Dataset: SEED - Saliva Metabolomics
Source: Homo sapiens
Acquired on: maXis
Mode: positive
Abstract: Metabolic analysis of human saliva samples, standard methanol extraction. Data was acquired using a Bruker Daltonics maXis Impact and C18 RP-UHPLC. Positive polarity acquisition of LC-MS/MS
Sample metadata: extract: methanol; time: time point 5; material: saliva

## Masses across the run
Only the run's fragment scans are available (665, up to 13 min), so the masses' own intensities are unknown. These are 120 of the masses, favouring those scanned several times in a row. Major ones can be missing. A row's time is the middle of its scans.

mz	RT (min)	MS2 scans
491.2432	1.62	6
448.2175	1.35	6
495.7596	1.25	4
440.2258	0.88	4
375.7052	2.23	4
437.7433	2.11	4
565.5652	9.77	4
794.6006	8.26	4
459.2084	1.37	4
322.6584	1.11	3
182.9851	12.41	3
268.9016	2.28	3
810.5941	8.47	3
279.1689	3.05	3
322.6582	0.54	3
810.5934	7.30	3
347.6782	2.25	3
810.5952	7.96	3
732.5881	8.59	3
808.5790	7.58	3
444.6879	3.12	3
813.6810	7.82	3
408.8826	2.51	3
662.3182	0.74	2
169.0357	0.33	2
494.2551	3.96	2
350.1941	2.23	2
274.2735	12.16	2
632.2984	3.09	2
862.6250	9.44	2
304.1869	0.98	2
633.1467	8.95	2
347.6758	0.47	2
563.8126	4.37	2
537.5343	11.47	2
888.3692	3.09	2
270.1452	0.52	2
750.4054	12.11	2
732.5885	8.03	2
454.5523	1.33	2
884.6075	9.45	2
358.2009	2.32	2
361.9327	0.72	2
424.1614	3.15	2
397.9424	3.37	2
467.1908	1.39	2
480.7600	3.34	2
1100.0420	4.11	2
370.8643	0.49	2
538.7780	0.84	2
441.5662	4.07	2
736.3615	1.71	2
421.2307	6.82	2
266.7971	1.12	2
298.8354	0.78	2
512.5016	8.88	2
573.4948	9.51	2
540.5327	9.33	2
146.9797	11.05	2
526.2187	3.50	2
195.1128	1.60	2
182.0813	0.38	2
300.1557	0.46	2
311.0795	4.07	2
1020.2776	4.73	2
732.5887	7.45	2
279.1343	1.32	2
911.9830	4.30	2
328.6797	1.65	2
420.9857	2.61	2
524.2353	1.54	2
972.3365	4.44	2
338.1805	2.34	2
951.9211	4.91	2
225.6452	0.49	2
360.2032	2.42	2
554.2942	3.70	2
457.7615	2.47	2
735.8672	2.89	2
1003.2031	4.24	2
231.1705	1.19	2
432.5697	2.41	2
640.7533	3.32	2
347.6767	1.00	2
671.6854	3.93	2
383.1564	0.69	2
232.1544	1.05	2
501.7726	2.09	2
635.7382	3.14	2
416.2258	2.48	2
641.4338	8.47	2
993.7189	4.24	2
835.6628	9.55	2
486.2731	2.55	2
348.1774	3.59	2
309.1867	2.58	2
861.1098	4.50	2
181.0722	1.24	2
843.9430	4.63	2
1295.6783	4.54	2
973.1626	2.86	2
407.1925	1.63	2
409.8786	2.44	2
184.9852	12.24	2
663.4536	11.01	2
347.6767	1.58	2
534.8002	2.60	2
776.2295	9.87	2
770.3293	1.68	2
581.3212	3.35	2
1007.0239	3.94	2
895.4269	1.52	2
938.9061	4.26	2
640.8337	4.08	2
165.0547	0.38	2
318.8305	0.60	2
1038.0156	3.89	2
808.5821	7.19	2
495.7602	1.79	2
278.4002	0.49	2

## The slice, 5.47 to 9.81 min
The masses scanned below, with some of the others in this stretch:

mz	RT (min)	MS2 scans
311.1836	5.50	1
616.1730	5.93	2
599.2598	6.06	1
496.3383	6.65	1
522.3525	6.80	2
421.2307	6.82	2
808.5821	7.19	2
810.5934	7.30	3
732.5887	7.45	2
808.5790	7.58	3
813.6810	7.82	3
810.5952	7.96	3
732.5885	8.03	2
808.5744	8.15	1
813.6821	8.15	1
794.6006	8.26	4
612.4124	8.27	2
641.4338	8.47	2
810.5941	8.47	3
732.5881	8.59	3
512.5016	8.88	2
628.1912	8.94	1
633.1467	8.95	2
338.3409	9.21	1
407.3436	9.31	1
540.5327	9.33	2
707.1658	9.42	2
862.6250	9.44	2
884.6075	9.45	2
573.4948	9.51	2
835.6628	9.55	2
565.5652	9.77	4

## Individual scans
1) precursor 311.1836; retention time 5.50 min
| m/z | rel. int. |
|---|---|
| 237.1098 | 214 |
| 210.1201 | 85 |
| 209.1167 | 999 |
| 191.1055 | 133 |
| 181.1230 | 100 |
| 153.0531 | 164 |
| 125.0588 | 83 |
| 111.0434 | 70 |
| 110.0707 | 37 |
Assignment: Ion C17H27O5+, likely [M+H]+ of C17H26O5; structure open. Estimated probability 0.90.

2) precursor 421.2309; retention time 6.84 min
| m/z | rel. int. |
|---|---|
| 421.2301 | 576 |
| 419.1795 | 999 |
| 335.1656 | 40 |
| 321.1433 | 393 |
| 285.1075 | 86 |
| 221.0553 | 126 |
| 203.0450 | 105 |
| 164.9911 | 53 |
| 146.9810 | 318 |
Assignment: Fragment formulas: 321.1433 C12H27NaO6P+, 285.1075 C10H22O7P+, 146.9810 C2H5NaO4P+. The ion is C18H39NaO7P+.

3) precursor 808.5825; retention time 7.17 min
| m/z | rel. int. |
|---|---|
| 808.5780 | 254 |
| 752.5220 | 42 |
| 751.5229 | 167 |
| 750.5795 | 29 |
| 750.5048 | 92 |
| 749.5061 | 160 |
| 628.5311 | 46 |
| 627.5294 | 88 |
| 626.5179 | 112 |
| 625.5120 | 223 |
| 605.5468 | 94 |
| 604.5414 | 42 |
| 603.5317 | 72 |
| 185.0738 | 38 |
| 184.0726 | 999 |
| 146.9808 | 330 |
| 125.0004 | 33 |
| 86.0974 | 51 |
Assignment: Ion formula probably C44H84NNaO8P+. Another ion of the same compound would help confirm this. Estimated probability 0.71.

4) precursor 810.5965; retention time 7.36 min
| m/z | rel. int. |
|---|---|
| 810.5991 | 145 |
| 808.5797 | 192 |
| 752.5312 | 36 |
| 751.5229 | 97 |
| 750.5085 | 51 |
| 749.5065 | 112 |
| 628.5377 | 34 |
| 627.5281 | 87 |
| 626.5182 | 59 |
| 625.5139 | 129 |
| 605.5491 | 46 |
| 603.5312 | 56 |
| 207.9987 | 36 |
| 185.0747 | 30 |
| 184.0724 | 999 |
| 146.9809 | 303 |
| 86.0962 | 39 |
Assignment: Assigned ions: 751.5229 C43H76O8P+, 605.5491 C39H73O4+, 184.0724 C5H15NO4P+. Ion C46H85NO8P+, likely [M+H]+ of C46H84NO8P; structure open. Estimated probability 0.96.

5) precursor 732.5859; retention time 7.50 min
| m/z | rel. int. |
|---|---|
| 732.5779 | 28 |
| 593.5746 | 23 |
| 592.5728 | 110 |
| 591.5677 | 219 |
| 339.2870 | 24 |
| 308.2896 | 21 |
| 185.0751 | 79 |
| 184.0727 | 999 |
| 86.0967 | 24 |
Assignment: The ion is C41H83NO7P+. Estimated probability 0.98. Class: Glycerophospholipids.

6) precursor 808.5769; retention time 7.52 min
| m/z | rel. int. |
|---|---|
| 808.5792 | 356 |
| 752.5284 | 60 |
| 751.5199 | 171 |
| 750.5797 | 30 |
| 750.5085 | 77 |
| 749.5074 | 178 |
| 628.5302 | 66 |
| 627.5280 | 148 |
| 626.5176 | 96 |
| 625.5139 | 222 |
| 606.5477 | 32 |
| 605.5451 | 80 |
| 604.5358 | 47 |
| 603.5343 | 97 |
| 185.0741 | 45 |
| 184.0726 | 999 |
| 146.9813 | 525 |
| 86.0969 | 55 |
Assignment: Ion formula probably C44H82NNaO8P+. The selected precursor is its M+2 isotope peak. Estimated probability 0.56.

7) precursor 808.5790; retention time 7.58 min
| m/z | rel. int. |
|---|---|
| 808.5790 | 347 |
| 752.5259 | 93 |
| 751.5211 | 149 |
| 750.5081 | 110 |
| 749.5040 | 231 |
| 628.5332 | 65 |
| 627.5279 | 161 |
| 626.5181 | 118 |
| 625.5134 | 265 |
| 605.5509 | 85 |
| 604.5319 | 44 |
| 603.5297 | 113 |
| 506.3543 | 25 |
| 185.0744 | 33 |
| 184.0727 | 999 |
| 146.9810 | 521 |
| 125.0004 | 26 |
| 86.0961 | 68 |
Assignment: Ion formula probably C44H82NNaO8P+. The selected precursor is its M+2 isotope peak. Estimated probability 0.63.

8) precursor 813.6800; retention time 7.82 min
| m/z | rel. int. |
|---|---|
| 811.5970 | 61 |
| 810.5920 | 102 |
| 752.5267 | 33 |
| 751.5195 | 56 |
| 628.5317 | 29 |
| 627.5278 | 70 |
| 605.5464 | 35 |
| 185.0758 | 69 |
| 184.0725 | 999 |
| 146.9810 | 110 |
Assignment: Ion C47H94N2O6P+, likely [M+H]+ of C47H93N2O6P; structure open. Estimated probability 0.94.

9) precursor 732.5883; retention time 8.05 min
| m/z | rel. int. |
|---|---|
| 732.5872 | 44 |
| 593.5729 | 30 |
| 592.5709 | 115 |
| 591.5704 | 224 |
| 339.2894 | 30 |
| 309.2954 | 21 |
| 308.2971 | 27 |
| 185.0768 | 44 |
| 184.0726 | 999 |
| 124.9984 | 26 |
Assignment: Fragments: 591.5704 C39H75O3+, 184.0726 C5H15NO4P+. The ion is C41H83NO7P+. Estimated probability 0.98.

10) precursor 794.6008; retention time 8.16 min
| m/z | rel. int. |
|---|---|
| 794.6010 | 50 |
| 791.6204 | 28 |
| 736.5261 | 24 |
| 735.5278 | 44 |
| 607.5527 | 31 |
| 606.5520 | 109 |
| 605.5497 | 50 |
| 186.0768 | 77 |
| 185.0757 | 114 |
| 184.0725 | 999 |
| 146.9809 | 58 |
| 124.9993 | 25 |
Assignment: A weak lead: PC O-38:5, C46H84NO7P, [M+H]+. This scan alone may not settle the call. Estimated probability 0.63.

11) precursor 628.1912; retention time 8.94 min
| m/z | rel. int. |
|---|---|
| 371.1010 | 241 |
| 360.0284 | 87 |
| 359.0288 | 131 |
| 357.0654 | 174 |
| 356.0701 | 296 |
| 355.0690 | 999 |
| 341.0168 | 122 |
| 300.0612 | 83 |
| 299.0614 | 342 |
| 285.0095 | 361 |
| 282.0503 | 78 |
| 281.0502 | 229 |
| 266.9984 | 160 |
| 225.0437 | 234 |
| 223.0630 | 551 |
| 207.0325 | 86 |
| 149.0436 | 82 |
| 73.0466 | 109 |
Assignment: Peaks explained: 299.0614 C9H15O11+, 285.0095 C7H9O12+, 281.0502 C9H13O10+. Level 4: C27H34NO16+.

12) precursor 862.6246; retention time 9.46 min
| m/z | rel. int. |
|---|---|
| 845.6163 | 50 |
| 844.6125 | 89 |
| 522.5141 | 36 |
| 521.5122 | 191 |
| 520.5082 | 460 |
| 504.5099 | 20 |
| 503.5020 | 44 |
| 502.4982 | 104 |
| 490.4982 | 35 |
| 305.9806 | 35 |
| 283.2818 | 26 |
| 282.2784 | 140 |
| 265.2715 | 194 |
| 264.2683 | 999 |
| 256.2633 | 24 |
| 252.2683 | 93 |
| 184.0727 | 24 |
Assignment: [M+H]+ of Hex2Cer 18:1;O2/16:0, C46H87NO13; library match, given at the level the spectrum supports.

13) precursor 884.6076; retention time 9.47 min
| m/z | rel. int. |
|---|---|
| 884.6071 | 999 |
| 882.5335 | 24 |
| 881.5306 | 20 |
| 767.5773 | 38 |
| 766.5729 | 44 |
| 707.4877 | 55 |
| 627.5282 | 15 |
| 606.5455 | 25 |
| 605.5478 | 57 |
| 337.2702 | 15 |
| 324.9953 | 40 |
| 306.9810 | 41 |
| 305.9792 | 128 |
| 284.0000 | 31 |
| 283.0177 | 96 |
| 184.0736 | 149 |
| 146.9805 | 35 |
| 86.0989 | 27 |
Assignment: Appears at about the same time as scan 12, and together they fit one molecule, C46H87NO13, as [M+H]+ there and [M+Na]+ here. From this scan alone: Ion formula probably C48H87NO11P+. This scan alone may not settle the call. Estimated probability 0.71.

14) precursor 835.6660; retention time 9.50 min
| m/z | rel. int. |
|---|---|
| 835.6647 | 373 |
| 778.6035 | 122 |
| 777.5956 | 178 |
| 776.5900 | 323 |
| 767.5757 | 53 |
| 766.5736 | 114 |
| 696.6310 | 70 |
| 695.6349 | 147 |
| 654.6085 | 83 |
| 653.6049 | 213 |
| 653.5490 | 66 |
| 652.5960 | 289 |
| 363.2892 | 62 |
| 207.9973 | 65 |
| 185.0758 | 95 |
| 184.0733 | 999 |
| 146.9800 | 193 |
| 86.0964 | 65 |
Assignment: The ion is C47H93N2NaO6P+. Estimated probability 0.93. Class: Sphingolipids.

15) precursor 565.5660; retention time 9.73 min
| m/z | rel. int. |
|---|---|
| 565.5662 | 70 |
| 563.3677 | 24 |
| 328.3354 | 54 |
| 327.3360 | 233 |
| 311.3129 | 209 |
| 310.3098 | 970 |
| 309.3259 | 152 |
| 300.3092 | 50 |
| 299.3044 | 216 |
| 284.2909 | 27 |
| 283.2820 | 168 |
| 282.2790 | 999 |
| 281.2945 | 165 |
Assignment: Fragments: 327.3360 C20H43N2O+, 310.3098 C20H40NO+, 299.3044 C18H39N2O+, 282.2790 C18H36NO+. Likely N-[2-(hexadecanoylamino)ethyl]octadecanamide, CCCCCCCCCCCCCCCCCC(=O)NCCNC(=O)CCCCCCCCCCCCCCC or a close isomer (C36H72N2O2, [M+H]+). Estimated probability 0.73.

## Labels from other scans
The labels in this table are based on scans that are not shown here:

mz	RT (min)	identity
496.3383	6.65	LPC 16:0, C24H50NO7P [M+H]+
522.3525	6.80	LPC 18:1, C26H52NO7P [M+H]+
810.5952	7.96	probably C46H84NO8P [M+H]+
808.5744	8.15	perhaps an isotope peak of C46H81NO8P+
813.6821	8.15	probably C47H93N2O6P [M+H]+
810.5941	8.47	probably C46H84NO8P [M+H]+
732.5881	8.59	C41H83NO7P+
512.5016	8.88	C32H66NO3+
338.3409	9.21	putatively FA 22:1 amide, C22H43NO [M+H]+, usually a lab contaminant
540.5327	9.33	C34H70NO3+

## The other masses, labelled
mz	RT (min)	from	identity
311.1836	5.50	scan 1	probably C17H26O5 [M+H]+
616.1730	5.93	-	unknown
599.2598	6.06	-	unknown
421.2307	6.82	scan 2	probably C18H39NaO7P+
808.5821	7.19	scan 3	tentatively C44H84NNaO8P+
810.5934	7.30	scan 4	probably C46H84NO8P [M+H]+
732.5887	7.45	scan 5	C41H83NO7P+
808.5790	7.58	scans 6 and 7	perhaps an isotope peak of C44H82NNaO8P+
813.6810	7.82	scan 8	probably C47H93N2O6P [M+H]+
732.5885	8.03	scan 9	C41H83NO7P+
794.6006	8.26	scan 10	tentatively PC O-38:5, C46H84NO7P [M+H]+
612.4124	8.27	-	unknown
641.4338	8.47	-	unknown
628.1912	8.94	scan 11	C27H34NO16+
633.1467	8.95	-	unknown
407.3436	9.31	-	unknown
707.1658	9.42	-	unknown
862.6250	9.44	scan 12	putatively Hex2Cer 18:1;O2/16:0, C46H87NO13 [M+H]+
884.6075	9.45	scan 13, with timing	tentatively C48H87NO11P+, though it may just be [M+Na]+ of the molecule that gives 862.6250 (putatively Hex2Cer 18:1;O2/16:0)
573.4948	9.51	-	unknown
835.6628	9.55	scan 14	C47H93N2NaO6P+
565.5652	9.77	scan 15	likely N-[2-(hexadecanoylamino)ethyl]octadecanamide or an isomer, C36H72N2O2 [M+H]+, usually a lab contaminant